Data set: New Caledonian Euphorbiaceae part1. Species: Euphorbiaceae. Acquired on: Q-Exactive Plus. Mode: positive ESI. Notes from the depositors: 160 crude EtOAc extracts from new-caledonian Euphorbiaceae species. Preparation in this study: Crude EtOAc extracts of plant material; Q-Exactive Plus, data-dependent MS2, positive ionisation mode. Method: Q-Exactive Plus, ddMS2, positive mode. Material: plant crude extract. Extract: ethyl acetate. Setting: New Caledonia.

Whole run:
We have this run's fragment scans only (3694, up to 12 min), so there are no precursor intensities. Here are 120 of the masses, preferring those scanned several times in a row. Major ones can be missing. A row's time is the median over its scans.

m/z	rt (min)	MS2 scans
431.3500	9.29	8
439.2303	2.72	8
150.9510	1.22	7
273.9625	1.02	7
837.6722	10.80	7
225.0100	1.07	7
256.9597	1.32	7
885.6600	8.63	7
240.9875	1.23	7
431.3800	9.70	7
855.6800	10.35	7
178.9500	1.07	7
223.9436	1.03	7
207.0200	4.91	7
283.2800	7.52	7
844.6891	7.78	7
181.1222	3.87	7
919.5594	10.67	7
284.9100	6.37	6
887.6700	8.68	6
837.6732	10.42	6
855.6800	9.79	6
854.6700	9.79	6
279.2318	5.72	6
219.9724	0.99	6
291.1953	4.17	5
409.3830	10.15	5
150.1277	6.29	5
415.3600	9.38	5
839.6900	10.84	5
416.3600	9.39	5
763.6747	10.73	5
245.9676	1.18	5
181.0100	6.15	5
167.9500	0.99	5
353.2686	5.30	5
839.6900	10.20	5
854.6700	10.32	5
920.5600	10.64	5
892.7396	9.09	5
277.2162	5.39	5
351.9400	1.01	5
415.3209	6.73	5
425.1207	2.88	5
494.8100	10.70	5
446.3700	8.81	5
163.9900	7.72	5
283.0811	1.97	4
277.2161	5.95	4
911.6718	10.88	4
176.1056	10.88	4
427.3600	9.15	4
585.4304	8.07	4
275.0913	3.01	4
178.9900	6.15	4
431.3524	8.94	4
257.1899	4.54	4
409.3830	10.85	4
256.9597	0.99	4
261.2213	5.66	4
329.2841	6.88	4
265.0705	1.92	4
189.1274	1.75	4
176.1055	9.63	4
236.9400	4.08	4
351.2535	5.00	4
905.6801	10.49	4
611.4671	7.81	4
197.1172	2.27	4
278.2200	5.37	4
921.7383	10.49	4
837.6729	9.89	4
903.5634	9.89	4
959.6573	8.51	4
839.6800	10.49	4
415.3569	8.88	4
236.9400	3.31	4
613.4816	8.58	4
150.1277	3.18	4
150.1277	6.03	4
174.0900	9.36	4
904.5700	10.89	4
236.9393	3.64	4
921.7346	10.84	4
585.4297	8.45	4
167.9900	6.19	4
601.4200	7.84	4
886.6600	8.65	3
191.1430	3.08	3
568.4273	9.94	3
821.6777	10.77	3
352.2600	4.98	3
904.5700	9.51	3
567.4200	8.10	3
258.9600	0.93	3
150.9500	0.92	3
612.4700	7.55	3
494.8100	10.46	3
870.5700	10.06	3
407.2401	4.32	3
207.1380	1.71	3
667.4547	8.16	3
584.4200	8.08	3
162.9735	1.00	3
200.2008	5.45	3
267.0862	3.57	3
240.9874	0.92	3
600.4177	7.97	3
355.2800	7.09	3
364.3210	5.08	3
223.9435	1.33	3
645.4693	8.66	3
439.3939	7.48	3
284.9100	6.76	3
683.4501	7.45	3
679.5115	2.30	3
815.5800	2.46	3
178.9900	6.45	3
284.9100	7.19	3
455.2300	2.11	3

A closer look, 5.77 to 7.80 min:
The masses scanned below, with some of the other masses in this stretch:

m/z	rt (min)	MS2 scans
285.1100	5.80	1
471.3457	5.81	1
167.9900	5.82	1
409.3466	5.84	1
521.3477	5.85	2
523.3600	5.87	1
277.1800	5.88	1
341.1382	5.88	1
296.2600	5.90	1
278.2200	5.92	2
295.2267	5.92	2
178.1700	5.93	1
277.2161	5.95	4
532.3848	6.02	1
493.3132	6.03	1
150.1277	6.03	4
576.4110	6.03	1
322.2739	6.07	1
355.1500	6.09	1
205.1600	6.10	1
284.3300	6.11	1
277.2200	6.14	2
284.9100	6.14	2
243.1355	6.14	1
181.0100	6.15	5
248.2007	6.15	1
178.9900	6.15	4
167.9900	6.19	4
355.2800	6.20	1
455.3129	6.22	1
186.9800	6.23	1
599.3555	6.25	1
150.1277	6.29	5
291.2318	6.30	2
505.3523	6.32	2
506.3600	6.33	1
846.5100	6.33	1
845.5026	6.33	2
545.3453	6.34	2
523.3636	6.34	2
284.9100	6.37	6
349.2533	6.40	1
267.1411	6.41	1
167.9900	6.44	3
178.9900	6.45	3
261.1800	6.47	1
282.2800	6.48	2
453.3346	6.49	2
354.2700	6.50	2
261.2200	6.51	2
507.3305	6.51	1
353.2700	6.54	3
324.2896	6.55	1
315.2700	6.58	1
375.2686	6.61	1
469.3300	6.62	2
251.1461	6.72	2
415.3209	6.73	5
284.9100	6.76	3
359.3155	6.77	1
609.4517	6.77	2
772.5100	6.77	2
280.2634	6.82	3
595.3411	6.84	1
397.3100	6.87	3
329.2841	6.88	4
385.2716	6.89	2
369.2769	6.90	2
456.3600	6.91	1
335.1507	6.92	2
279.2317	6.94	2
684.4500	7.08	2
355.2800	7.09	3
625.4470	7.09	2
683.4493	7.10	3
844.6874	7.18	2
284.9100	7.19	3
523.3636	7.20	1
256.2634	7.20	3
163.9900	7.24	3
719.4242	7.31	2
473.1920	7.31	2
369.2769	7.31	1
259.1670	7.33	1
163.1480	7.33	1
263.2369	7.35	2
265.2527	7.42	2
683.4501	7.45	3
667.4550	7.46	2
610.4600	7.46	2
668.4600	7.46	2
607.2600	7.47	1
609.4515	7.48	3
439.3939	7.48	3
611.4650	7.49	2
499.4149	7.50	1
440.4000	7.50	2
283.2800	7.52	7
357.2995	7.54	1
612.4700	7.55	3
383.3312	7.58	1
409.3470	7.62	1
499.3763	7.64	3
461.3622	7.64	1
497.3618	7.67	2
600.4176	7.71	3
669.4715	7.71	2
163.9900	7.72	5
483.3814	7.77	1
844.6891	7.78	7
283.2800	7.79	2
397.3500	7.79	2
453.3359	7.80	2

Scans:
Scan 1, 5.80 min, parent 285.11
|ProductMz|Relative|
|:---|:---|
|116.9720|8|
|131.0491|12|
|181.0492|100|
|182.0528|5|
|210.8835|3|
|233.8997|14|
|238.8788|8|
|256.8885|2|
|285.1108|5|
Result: Formula: undetermined. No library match.

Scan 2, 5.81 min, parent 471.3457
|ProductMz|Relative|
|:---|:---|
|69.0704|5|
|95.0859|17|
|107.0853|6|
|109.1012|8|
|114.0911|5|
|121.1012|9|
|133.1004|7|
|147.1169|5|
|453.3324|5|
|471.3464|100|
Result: By mass alone: 147.1169 C11H15+, 114.0911 C6H12NO+, 109.1012 C8H13+, 107.0853 C8H11+, 95.0859 C7H11+, 69.0704 C5H9+. Formula: undetermined. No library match.

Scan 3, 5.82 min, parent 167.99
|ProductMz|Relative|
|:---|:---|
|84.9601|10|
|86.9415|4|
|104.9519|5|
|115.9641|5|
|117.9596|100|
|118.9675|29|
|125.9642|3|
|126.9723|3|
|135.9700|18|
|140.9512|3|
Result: Likely inorganic or metal-containing ion.

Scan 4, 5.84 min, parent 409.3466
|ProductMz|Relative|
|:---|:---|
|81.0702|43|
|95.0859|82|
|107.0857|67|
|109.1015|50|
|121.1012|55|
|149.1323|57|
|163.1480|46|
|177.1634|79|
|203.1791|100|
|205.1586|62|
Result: By mass alone: 163.1480 C12H19+, 149.1323 C11H17+, 109.1015 C8H13+, 107.0857 C8H11+, 95.0859 C7H11+, 81.0702 C6H9+. Formula: undetermined. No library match.

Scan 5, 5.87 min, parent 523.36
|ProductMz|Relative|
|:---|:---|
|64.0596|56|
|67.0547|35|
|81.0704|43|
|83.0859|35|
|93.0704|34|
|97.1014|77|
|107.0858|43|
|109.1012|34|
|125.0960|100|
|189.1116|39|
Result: By mass alone: 125.0960 C8H13O+, 109.1012 C8H13+, 107.0858 C8H11+, 97.1014 C7H13+, 93.0704 C7H9+, 83.0859 C6H11+, 81.0704 C6H9+, 67.0547 C5H7+. Formula: undetermined. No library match.

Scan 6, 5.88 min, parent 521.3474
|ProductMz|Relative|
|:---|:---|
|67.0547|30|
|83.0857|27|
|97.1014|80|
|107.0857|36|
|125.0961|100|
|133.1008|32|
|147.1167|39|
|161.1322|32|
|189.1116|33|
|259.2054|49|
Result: By mass alone: 161.1322 C12H17+, 147.1167 C11H15+, 125.0961 C8H13O+, 107.0857 C8H11+, 97.1014 C7H13+, 83.0857 C6H11+, 67.0547 C5H7+. Formula: undetermined. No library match.

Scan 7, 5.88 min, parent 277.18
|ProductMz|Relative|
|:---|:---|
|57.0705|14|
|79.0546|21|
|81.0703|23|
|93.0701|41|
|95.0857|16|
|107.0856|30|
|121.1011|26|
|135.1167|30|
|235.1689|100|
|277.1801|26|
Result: By mass alone: 135.1167 C10H15+, 107.0856 C8H11+, 95.0857 C7H11+, 93.0701 C7H9+, 81.0703 C6H9+, 79.0546 C6H7+, 57.0705 C4H9+. Formula: undetermined. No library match.

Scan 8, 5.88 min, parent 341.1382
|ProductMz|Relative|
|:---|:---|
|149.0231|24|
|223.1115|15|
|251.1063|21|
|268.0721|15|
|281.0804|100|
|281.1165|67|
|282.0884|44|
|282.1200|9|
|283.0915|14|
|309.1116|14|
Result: By mass alone: 149.0231 C8H5O3+. Formula: undetermined. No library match.

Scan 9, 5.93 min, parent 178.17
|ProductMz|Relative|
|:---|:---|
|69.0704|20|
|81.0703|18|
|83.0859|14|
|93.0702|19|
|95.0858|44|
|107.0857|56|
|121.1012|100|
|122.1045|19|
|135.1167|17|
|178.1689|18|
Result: By mass alone: 135.1167 C10H15+, 107.0857 C8H11+. Formula: undetermined. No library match.

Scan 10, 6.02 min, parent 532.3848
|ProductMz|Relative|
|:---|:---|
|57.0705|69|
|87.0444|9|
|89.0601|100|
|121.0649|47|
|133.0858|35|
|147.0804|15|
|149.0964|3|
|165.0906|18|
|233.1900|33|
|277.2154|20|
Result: By mass alone: 133.0858 C6H13O3+, 121.0649 C8H9O+, 89.0601 C4H9O2+, 87.0444 C4H7O2+. Formula: undetermined. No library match.

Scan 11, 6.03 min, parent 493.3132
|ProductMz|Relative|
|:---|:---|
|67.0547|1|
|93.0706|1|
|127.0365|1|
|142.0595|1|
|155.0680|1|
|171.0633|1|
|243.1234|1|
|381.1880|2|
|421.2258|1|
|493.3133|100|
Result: By mass alone: 67.0547 C5H7+. Formula: undetermined. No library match.

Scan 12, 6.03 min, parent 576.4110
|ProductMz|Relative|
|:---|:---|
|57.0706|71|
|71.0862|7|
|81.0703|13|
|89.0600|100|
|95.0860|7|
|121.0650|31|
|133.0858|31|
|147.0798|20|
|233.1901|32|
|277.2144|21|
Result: By mass alone: 133.0858 C6H13O3+, 121.0650 C8H9O+, 95.0860 C7H11+, 89.0600 C4H9O2+, 81.0703 C6H9+, 71.0862 C5H11+. Formula: undetermined. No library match.

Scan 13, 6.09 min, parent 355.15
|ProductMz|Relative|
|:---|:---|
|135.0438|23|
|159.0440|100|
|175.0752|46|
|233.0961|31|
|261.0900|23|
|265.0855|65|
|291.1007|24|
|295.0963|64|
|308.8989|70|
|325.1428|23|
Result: Formula: undetermined. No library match.

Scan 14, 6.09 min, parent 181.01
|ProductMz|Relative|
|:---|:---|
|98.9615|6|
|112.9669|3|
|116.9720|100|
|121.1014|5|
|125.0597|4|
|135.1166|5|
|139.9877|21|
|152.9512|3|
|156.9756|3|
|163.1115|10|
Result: Formula: undetermined. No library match.

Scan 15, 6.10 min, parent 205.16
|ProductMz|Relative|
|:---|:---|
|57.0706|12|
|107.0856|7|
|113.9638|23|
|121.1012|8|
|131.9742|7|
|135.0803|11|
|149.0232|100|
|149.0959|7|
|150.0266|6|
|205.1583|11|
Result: By mass alone: 149.0959 C10H13O+, 135.0803 C9H11O+, 107.0856 C8H11+. Formula: undetermined. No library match.

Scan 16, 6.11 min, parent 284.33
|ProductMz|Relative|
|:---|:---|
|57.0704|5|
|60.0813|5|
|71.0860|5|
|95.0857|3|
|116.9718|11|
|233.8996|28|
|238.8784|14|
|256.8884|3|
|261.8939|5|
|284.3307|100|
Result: By mass alone: 71.0860 C5H11+, 60.0813 C3H10N+, 57.0704 C4H9+. Formula: undetermined. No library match.

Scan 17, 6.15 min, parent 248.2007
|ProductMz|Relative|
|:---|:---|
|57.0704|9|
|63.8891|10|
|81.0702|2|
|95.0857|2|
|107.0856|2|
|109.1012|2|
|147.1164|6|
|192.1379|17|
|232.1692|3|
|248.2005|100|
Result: By mass alone: 109.1012 C8H13+, 107.0856 C8H11+, 95.0857 C7H11+, 81.0702 C6H9+, 57.0704 C4H9+. Formula: undetermined. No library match.

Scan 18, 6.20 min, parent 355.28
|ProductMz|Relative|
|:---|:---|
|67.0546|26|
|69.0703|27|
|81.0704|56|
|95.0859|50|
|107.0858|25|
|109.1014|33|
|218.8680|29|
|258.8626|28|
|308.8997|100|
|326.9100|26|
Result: By mass alone: 109.1014 C8H13+, 107.0858 C8H11+, 95.0859 C7H11+, 81.0704 C6H9+, 69.0703 C5H9+, 67.0546 C5H7+. Formula: undetermined. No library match.

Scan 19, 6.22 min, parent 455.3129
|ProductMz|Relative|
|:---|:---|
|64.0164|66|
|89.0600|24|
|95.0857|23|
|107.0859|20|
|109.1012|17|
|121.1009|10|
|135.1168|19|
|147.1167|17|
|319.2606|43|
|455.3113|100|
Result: By mass alone: 147.1167 C11H15+, 135.1168 C10H15+, 109.1012 C8H13+, 107.0859 C8H11+, 95.0857 C7H11+, 89.0600 C4H9O2+. Formula: undetermined. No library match.

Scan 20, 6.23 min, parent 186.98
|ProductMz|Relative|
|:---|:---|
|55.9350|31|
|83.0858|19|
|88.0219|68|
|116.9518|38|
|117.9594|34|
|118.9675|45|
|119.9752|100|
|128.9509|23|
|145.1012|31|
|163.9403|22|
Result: Likely inorganic or metal-containing ion.

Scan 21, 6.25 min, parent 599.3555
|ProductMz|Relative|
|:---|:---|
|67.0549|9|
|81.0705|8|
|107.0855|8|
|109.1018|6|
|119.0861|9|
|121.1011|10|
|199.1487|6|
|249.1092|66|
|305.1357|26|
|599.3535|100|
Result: By mass alone: 119.0861 C9H11+, 109.1018 C8H13+, 107.0855 C8H11+, 81.0705 C6H9+. Formula: undetermined. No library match.

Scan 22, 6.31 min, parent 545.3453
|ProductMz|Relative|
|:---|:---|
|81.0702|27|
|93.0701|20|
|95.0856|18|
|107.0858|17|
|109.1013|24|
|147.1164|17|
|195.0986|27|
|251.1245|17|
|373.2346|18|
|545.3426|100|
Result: By mass alone: 109.1013 C8H13+, 107.0858 C8H11+, 95.0856 C7H11+, 93.0701 C7H9+, 81.0702 C6H9+. Formula: undetermined. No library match.

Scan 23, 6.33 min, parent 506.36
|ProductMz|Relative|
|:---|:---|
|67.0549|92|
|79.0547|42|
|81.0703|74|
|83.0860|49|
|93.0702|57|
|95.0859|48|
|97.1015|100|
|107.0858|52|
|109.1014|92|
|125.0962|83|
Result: By mass alone: 125.0962 C8H13O+, 109.1014 C8H13+, 107.0858 C8H11+, 97.1015 C7H13+, 95.0859 C7H11+, 93.0702 C7H9+, 83.0860 C6H11+, 81.0703 C6H9+, 79.0547 C6H7+, 67.0549 C5H7+. Formula: undetermined. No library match.

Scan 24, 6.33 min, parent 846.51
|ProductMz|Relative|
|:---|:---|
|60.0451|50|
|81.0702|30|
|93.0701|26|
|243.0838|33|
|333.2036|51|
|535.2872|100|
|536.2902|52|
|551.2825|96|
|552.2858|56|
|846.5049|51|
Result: By mass alone: 93.0701 C7H9+, 81.0702 C6H9+. Formula: undetermined. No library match.

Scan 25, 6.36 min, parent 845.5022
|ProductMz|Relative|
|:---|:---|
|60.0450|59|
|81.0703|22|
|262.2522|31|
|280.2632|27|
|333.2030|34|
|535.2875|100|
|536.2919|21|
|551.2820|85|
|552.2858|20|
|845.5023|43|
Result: By mass alone: 81.0703 C6H9+, 60.0450 C2H6NO+. Formula: undetermined. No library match.

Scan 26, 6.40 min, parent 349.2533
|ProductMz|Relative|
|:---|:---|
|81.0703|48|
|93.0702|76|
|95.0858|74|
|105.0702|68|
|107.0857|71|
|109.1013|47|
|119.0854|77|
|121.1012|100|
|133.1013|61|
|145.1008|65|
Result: By mass alone: 145.1008 C11H13+, 133.1013 C10H13+, 119.0854 C9H11+, 109.1013 C8H13+, 107.0857 C8H11+, 105.0702 C8H9+, 95.0858 C7H11+, 93.0702 C7H9+, 81.0703 C6H9+. Formula: undetermined. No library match.

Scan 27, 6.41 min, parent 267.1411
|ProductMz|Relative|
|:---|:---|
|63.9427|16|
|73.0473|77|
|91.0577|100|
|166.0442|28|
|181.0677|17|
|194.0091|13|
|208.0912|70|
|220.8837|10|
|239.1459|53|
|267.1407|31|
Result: Formula: undetermined. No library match.

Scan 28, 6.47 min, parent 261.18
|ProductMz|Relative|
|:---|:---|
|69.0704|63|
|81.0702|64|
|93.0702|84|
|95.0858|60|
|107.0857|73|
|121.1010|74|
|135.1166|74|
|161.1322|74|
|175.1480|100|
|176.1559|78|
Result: By mass alone: 95.0858 C7H11+, 81.0702 C6H9+, 69.0704 C5H9+. Formula: undetermined. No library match.

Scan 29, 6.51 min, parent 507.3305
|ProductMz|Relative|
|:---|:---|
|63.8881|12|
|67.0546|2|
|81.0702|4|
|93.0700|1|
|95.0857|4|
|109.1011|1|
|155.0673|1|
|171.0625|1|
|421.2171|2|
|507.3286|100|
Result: By mass alone: 109.1011 C8H13+, 95.0857 C7H11+, 93.0700 C7H9+, 81.0702 C6H9+, 67.0546 C5H7+. Formula: undetermined. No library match.

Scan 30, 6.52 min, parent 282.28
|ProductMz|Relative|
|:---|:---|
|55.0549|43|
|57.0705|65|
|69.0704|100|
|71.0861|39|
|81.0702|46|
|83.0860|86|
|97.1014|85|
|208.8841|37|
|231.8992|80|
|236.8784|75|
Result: By mass alone: 97.1014 C7H13+, 83.0860 C6H11+, 81.0702 C6H9+, 71.0861 C5H11+, 69.0704 C5H9+, 57.0705 C4H9+. Formula: undetermined. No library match.

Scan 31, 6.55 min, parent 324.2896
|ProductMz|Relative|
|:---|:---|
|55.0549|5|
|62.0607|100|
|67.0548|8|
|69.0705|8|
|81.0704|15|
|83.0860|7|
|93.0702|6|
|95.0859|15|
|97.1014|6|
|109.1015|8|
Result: Lipid NAE 18:2 (C20H37NO2, [M+H]+), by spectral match. The chain is known only by its carbons and double bonds.
Peaks:
  109.1015 C8H13+
  97.1014 C7H13+
  95.0859 C7H11+
  93.0702 C7H9+
  83.0860 C6H11+
  81.0704 C6H9+
  69.0705 C5H9+
  67.0548 C5H7+
  62.0607 C2H8NO+
  55.0549 C4H7+

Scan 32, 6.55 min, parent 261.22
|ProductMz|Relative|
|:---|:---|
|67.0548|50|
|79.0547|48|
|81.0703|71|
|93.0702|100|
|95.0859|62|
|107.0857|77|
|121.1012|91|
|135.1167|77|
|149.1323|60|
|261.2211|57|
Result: By mass alone: 149.1323 C11H17+, 135.1167 C10H15+, 107.0857 C8H11+, 95.0859 C7H11+, 93.0702 C7H9+, 81.0703 C6H9+, 79.0547 C6H7+, 67.0548 C5H7+. Formula: undetermined. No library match.

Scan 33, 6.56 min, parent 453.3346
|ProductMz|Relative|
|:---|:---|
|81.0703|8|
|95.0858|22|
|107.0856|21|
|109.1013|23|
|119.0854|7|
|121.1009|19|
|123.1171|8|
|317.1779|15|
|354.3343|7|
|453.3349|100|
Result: By mass alone: 123.1171 C9H15+, 119.0854 C9H11+, 109.1013 C8H13+, 107.0856 C8H11+, 95.0858 C7H11+, 81.0703 C6H9+. Formula: undetermined. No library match.

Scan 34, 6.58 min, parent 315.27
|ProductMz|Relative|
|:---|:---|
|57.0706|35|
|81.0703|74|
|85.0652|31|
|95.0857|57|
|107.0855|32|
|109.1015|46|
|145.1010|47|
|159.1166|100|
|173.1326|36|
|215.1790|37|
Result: By mass alone: 173.1326 C13H17+, 159.1166 C12H15+, 145.1010 C11H13+, 109.1015 C8H13+, 107.0855 C8H11+, 95.0857 C7H11+, 85.0652 C5H9O+, 81.0703 C6H9+. Formula: undetermined. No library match.

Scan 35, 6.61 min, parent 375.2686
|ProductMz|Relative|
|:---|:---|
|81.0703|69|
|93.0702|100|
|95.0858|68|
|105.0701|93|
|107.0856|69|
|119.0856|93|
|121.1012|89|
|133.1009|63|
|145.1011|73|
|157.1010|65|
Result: By mass alone: 157.1010 C12H13+, 145.1011 C11H13+, 133.1009 C10H13+, 119.0856 C9H11+, 107.0856 C8H11+, 105.0701 C8H9+, 95.0858 C7H11+, 93.0702 C7H9+, 81.0703 C6H9+. Formula: undetermined. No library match.

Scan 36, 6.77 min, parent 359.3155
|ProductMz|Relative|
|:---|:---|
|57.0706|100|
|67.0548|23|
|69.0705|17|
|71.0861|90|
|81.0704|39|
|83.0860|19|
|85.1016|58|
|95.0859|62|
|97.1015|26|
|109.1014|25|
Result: Lipid MG 18:0 (C21H42O4, [M+H]+), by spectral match.
Peaks:
  109.1014 C8H13+
  97.1015 C7H13+
  95.0859 C7H11+
  85.1016 C6H13+
  83.0860 C6H11+
  81.0704 C6H9+
  71.0861 C5H11+
  69.0705 C5H9+
  67.0548 C5H7+
  57.0706 C4H9+

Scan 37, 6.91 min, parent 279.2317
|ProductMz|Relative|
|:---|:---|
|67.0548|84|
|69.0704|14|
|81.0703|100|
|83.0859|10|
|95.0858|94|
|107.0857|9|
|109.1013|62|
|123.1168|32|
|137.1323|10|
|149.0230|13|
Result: C18H32O3, seen as [M+H-H2O]+: FA 18:2;O.
Peaks:
  137.1323 C10H17+
  123.1168 C9H15+
  109.1013 C8H13+
  107.0857 C8H11+
  95.0858 C7H11+
  83.0859 C6H11+
  81.0703 C6H9+
  69.0704 C5H9+
  67.0548 C5H7+

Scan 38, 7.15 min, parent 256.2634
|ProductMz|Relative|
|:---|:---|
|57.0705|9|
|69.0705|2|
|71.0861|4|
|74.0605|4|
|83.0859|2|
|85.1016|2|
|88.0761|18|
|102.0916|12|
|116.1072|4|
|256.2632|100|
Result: Putatively Palmitamide (C16H33NO, [M+H]+): CCCCCCCCCCCCCCCC(N)=O Lipid shorthand: FA 16:0 amide. Branching and double-bond position are not determined by this spectrum.
Peaks:
  256.2632 C16H34NO+ (precursor)
  116.1072 C6H14NO+
  102.0916 C5H12NO+
  88.0761 C4H10NO+
  85.1016 C6H13+
  83.0859 C6H11+
  74.0605 C3H8NO+
  71.0861 C5H11+
  69.0705 C5H9+
  57.0705 C4H9+

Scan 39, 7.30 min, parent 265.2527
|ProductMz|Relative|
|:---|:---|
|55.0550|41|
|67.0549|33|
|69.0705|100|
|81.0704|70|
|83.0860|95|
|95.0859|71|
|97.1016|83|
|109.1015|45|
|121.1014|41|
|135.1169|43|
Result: FA 18:1, C18H34O2, [M+H-H2O]+ (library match). Double-bond position and branching are not determined.
Peaks:
  135.1169 C10H15+
  109.1015 C8H13+
  97.1016 C7H13+
  95.0859 C7H11+
  83.0860 C6H11+
  81.0704 C6H9+
  69.0705 C5H9+
  67.0549 C5H7+
  55.0550 C4H7+

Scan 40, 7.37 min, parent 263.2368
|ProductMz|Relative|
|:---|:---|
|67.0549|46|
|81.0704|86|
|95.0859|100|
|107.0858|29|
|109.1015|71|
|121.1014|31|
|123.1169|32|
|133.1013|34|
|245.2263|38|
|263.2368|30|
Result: 2,4,6-Tri-tert-butylphenol, C18H30O, [M+H]+, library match (level 2). SMILES CC(C)(C)c1cc(C(C)(C)C)c(O)c(C(C)(C)C)c1.
Peaks:
  263.2368 C18H31O+ (precursor)
  245.2263 C18H29+
  133.1013 C10H13+
  123.1169 C9H15+
  109.1015 C8H13+
  107.0858 C8H11+
  95.0859 C7H11+
  81.0704 C6H9+
  67.0549 C5H7+

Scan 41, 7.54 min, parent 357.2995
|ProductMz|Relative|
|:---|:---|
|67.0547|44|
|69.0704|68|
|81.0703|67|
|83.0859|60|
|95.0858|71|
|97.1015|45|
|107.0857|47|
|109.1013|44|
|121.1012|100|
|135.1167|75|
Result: C21H40O4, seen as [M+H]+: MG 18:1. The chain is known only by its carbons and double bonds.
Peaks:
  135.1167 C10H15+
  109.1013 C8H13+
  107.0857 C8H11+
  97.1015 C7H13+
  95.0858 C7H11+
  83.0859 C6H11+
  81.0703 C6H9+
  69.0704 C5H9+
  67.0547 C5H7+

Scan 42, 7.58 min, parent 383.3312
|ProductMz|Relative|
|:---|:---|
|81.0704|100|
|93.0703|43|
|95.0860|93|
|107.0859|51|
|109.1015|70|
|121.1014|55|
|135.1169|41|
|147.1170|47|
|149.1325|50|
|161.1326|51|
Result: C27H44O2, seen as [M+H-H2O]+. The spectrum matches 24-oxocholesterol (LMST01010133), CC(C)C(=O)CCC(C)C1CCC2C3CC=C4CC(O)CCC4(C)C3CCC12C (MSI level 2).
Peaks:
  161.1326 C12H17+
  149.1325 C11H17+
  147.1170 C11H15+
  135.1169 C10H15+
  109.1015 C8H13+
  107.0859 C8H11+
  95.0860 C7H11+
  93.0703 C7H9+
  81.0704 C6H9+

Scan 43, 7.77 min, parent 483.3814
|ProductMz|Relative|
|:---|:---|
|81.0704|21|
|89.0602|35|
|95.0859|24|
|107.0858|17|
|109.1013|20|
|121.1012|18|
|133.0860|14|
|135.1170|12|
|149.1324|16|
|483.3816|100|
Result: C32H51O3+ fits the precursor's mass; [M+H]+ of C32H50O3. Structure not assigned.
Peaks:
  483.3816 C32H51O3+ (precursor)
  149.1324 C11H17+
  135.1170 C10H15+
  109.1013 C8H13+
  107.0858 C8H11+
  95.0859 C7H11+
  81.0704 C6H9+

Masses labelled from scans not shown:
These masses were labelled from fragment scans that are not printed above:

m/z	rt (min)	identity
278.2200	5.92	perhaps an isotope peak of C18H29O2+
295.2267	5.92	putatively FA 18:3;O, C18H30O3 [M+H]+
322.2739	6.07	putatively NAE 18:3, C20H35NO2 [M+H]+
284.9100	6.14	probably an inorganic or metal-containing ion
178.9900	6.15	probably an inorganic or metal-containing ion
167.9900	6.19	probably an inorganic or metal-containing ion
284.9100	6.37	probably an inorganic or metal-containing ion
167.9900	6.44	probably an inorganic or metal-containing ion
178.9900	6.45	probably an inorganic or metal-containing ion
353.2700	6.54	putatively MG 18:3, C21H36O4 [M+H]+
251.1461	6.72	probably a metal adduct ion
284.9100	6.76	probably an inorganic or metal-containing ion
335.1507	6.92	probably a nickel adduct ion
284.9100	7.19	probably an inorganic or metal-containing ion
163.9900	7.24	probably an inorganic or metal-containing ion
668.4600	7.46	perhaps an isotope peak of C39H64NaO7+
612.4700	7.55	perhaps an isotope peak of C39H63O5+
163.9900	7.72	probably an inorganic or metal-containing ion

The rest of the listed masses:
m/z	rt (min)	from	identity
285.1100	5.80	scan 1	unassigned
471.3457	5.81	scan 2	unassigned
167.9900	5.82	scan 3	probably an inorganic or metal-containing ion
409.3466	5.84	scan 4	unassigned
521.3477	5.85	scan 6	unassigned
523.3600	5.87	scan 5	unassigned
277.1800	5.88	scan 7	unassigned
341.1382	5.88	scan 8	unassigned
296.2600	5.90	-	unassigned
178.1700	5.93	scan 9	unassigned
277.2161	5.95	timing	probably [M+H-H2O]+ of the molecule that gives 295.2267 (putatively FA 18:3;O)
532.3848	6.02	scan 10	unassigned
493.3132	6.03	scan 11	unassigned
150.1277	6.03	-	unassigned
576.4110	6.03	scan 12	unassigned
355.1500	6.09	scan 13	unassigned
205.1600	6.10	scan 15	unassigned
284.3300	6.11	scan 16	unassigned
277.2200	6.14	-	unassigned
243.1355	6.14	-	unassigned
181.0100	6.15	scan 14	unassigned
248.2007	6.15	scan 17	unassigned
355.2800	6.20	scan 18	unassigned
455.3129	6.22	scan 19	unassigned
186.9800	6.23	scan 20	probably an inorganic or metal-containing ion
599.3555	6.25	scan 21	unassigned
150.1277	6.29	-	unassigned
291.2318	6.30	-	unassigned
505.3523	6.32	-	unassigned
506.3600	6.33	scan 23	unassigned
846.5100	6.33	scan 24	unassigned
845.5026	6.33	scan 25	unassigned
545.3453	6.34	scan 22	unassigned
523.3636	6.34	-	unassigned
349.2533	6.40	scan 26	unassigned
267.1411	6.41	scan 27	unassigned
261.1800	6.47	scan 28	unassigned
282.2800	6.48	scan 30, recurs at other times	unassigned (perhaps background, or a peak's tail)
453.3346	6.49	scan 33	unassigned
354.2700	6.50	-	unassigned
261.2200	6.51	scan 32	unassigned
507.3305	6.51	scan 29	unassigned
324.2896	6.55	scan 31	putatively NAE 18:2, C20H37NO2 [M+H]+
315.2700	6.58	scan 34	unassigned
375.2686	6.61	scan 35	unassigned
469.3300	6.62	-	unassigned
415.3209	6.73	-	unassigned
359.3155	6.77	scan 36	putatively MG 18:0, C21H42O4 [M+H]+
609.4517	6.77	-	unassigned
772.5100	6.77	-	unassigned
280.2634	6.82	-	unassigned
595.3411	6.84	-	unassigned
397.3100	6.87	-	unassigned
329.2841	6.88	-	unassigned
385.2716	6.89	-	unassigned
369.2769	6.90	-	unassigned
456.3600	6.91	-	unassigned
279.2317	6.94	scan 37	putatively FA 18:2;O, C18H32O3 [M+H-H2O]+
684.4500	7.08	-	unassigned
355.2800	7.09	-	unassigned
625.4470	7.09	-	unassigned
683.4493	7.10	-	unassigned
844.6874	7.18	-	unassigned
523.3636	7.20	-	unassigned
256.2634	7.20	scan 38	putatively Palmitamide or an isomer, C16H33NO [M+H]+, usually a lab contaminant
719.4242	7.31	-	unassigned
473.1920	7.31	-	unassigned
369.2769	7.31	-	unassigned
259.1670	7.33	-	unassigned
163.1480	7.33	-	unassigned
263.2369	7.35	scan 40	putatively 2,4,6-Tri-tert-butylphenol, C18H30O [M+H]+, usually a lab contaminant
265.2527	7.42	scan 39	putatively FA 18:1, C18H34O2 [M+H-H2O]+
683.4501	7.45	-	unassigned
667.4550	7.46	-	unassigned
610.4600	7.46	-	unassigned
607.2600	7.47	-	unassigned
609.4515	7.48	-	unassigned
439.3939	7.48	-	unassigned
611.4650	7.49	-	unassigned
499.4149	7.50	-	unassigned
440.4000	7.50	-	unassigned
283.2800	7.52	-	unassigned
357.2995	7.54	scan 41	putatively MG 18:1, C21H40O4 [M+H]+
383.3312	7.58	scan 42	putatively 24-oxocholesterol (LMST01010133), C27H44O2 [M+H-H2O]+
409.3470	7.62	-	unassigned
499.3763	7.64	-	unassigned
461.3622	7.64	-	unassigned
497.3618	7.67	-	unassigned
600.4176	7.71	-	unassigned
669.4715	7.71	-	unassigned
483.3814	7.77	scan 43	probably C32H50O3 [M+H]+
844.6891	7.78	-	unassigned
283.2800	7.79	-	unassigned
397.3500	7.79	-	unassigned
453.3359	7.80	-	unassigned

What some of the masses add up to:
- At 5.92 min, 2 masses probably come from one molecule, putatively FA 18:3;O (C18H30O3): 295.2267 [M+H]+ and 277.2161 [M+H-H2O]+.